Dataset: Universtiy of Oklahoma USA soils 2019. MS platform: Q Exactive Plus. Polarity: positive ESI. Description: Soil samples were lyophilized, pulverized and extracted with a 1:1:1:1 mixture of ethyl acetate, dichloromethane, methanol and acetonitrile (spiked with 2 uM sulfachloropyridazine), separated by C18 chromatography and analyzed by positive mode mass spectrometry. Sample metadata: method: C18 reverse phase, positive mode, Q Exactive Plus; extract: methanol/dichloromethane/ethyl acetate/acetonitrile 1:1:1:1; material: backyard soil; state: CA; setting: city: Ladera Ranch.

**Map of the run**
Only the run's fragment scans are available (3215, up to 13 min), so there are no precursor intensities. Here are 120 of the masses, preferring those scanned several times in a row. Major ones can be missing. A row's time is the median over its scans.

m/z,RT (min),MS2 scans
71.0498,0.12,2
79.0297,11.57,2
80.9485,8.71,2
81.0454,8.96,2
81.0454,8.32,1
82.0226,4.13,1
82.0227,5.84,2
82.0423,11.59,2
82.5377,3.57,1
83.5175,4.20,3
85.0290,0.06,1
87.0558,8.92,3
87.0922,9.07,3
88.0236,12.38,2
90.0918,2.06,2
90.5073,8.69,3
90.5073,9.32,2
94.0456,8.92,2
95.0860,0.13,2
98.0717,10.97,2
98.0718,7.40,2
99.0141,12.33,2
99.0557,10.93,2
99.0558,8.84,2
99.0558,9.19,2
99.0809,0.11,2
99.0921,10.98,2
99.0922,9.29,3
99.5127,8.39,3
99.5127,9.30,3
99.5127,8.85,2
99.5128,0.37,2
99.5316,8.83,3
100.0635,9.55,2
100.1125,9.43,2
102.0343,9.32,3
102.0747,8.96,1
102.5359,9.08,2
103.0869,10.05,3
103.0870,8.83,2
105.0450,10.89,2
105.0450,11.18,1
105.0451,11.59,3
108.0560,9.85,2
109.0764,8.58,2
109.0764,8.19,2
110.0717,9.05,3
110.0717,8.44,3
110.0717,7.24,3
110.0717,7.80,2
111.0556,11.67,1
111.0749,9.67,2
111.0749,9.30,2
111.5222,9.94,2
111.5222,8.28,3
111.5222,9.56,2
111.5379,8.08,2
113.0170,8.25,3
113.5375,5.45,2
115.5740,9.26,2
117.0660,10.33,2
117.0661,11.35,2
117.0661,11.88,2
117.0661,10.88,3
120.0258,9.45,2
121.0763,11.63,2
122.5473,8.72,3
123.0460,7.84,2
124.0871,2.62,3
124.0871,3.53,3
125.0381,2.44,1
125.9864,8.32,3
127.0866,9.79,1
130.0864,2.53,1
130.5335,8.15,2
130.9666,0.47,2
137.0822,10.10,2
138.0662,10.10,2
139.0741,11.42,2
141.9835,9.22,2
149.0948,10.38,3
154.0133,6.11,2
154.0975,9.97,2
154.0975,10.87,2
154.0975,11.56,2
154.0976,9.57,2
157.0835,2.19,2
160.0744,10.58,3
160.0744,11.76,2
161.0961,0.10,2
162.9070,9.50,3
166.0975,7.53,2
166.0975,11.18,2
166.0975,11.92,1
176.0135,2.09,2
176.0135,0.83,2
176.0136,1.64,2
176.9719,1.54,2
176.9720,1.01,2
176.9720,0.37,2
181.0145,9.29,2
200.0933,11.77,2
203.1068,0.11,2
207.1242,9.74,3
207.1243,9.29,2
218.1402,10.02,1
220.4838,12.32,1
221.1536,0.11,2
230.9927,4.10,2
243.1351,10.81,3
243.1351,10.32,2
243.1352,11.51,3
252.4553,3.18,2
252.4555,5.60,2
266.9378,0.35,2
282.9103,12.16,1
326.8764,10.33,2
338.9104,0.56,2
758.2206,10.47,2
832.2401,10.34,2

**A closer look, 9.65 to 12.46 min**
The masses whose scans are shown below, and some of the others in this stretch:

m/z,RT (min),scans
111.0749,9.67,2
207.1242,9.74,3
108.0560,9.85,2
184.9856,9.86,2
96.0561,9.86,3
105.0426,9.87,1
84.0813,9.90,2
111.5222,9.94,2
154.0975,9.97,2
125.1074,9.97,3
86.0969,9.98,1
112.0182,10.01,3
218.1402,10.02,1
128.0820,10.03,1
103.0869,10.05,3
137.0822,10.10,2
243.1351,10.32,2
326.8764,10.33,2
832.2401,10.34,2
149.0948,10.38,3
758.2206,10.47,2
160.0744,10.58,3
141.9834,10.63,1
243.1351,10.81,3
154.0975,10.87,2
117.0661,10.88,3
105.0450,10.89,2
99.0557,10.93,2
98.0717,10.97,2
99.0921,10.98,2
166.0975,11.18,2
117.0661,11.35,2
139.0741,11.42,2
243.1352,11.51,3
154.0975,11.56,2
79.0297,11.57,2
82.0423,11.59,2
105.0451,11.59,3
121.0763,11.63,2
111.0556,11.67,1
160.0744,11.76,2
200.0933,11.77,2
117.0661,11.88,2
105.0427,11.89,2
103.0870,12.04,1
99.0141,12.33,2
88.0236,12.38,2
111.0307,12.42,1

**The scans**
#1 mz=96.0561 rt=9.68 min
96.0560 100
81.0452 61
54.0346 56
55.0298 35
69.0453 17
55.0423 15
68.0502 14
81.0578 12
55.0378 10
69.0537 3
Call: Best ion formula, uncertain: C4H6N3+. Confidence 0.70.
Ranked candidates for C4H5N3 [M+H]+:
2-aminopyrimidine, Nc1ncccn1 0.14
not listed 0.86
Assigned peaks:
54.0346 = C3H4N+ (loss of CH2N2)
55.0298 = C2H3N2+ (loss of C2H3N)
69.0453 = C3H5N2+ (loss of HCN)
96.0560 = precursor

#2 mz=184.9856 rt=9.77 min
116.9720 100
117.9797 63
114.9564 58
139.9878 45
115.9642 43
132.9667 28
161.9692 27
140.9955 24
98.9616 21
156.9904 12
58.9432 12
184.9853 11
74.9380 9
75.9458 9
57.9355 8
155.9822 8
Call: Likely inorganic or metal-containing ion. Confidence 0.80.

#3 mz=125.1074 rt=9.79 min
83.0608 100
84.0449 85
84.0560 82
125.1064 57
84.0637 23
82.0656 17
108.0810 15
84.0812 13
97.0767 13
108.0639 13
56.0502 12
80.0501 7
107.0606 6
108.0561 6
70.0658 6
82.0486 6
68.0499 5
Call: The ion is C7H13N2+.

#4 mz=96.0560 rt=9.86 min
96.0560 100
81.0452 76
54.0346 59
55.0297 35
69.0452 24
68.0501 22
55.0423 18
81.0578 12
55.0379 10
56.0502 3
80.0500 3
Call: Best ion formula, uncertain: C4H6N3+. Confidence 0.70.
Ranked candidates for C4H5N3 [M+H]+:
2-aminopyrimidine, Nc1ncccn1 0.14
not listed 0.86
Assigned peaks:
54.0346 = C3H4N+ (loss of CH2N2)
55.0297 = C2H3N2+ (loss of C2H3N)
56.0502 = C3H6N+ (loss of CN2)
69.0452 = C3H5N2+ (loss of HCN)
96.0560 = precursor

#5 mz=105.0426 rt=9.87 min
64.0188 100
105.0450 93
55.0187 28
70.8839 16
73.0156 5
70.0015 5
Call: Best ion formula, uncertain: C6H5N2+. Confidence 0.81.
Assigned peaks:
64.0188 = C4H2N+ (loss of C2H3N)
105.0450 = precursor

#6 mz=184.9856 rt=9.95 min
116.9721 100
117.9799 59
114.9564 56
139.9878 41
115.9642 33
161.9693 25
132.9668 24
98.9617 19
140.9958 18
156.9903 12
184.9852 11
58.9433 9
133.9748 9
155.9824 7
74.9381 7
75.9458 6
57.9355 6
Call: Likely inorganic or metal-containing ion. Confidence 0.80.

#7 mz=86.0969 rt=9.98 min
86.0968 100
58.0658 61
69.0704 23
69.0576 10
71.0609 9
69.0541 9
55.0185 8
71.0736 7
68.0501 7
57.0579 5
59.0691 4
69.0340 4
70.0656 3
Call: Likely formula C5H11N ([M+H]+, ion C5H12N+). Confidence 0.78. Class: Organonitrogen compounds.
Assigned peaks:
58.0658 = C3H8N+ (loss of C2H4)
69.0704 = C5H9+ (loss of NH3)
70.0656 = C4H8N+ (loss of CH4)
86.0968 = precursor

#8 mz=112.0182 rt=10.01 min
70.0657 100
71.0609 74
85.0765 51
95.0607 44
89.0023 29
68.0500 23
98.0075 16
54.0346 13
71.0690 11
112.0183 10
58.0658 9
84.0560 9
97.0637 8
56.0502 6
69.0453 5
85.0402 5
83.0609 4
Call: Formula: undetermined. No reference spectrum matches.

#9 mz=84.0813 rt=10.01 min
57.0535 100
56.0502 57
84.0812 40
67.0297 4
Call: Likely formula C5H9N ([M+H]+, ion C5H10N+).

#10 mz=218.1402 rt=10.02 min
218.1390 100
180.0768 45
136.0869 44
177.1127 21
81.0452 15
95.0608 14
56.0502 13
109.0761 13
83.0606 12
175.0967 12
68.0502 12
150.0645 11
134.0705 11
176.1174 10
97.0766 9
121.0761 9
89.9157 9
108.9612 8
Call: The ion is C11H16N5+. This scan alone may not settle the call. Confidence 0.91.
Assigned peaks:
56.0502 = C3H6N+ (loss of C8H10N4)
68.0502 = C4H6N+ (loss of C7H10N4)
81.0452 = C4H5N2+ (loss of C7H11N3)
83.0606 = C4H7N2+ (loss of C7H9N3)
95.0608 = C5H7N2+ (loss of C6H9N3)
97.0766 = C5H9N2+ (loss of C6H7N3)
109.0761 = C6H9N2+ (loss of C5H7N3)
121.0761 = C7H9N2+ (loss of C4H7N3)
136.0869 = C7H10N3+ (loss of C4H6N2)
218.1390 = precursor

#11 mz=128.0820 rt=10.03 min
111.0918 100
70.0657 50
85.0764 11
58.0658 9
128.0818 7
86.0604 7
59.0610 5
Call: Best ion formula, uncertain: C5H10N3O+. Much of the strong signal is not assigned to this ion.

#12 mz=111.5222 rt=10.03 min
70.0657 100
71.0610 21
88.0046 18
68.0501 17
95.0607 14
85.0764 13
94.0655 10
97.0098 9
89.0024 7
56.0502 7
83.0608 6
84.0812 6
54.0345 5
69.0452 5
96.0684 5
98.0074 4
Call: Formula: undetermined. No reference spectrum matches.

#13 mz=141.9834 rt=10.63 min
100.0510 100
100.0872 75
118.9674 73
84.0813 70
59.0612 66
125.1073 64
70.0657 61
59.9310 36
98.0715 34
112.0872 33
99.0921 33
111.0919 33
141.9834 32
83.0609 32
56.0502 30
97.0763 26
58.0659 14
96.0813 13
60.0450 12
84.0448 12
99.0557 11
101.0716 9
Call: Formula: undetermined. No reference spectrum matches.

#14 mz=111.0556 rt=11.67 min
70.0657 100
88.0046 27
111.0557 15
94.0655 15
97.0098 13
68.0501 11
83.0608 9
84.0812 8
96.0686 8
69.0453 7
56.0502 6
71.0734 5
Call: The ion is C5H7N2O+. Possibly formed in the source.

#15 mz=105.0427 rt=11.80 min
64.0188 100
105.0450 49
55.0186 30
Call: Best ion formula, uncertain: C6H5N2+. Confidence 0.77.
Assigned peaks:
64.0188 = C4H2N+ (loss of C2H3N)
105.0450 = precursor

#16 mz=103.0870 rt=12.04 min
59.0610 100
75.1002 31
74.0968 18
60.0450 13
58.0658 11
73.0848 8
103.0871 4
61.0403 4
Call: Likely formula C4H10N2O ([M+H]+, ion C4H11N2O+). Confidence 0.86.
Ranked candidates for C4H10N2O [M+H]+:
2,5-dimethyl-1,3,4-oxadiazolidine, CC1NNC(C)O1 0.08
3,5-dimethyl-1,2,4-oxadiazolidine, CC1NOC(C)N1 0.03
not listed 0.89
Assigned peaks:
58.0658 = C3H8N+ (loss of CH3NO)
59.0610 = C2H7N2+ (loss of C2H4O)
60.0450 = C2H6NO+ (loss of C2H5N)
103.0871 = precursor

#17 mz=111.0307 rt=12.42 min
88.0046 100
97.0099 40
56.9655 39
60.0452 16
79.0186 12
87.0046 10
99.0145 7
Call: Fragments with one fitting formula: 79.0186 C5H3O+, 60.0452 C2H6NO+. Formula: undetermined. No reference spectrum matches.

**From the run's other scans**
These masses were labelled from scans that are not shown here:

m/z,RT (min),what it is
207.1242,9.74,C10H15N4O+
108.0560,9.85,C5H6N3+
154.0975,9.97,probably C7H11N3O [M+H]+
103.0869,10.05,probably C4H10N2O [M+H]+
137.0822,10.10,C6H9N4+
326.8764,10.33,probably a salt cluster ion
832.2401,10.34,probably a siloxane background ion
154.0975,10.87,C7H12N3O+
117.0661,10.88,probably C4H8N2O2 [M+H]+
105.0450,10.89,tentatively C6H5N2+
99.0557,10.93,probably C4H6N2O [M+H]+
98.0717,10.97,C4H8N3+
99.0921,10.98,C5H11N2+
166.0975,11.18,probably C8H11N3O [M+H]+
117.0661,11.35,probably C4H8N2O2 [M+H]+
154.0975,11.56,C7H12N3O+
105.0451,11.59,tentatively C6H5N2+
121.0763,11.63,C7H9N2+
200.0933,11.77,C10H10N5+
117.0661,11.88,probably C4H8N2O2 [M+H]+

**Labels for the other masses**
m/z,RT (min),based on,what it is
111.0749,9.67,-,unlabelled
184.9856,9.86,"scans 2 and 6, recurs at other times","probably an inorganic or metal-containing ion (perhaps background, or a peak's tail)"
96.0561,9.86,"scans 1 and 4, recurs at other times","tentatively C4H6N3+ (perhaps background, or a peak's tail)"
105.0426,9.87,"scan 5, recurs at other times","tentatively C6H5N2+ (perhaps background, or a peak's tail)"
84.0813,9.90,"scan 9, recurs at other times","probably C5H9N [M+H]+ (perhaps background, or a peak's tail)"
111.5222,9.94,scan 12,unlabelled
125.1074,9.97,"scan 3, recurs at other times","probably C7H13N2+ (perhaps background, or a peak's tail)"
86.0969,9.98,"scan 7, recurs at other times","probably C5H11N [M+H]+ (perhaps background, or a peak's tail)"
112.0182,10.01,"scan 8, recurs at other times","unlabelled (perhaps background, or a peak's tail)"
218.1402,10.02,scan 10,probably C11H16N5+
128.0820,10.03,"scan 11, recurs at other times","tentatively C5H10N3O+ (the spectrum may be mixed) (perhaps background, or a peak's tail)"
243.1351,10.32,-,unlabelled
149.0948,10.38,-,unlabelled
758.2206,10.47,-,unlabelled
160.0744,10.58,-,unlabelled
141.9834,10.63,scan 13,unlabelled
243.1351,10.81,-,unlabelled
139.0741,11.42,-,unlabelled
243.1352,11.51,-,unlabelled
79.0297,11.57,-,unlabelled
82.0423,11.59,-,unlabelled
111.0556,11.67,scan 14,probably C5H7N2O+
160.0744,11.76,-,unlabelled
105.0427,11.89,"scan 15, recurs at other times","tentatively C6H5N2+ (perhaps background, or a peak's tail)"
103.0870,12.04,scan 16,probably C4H10N2O [M+H]+
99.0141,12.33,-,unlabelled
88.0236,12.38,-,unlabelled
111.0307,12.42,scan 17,unlabelled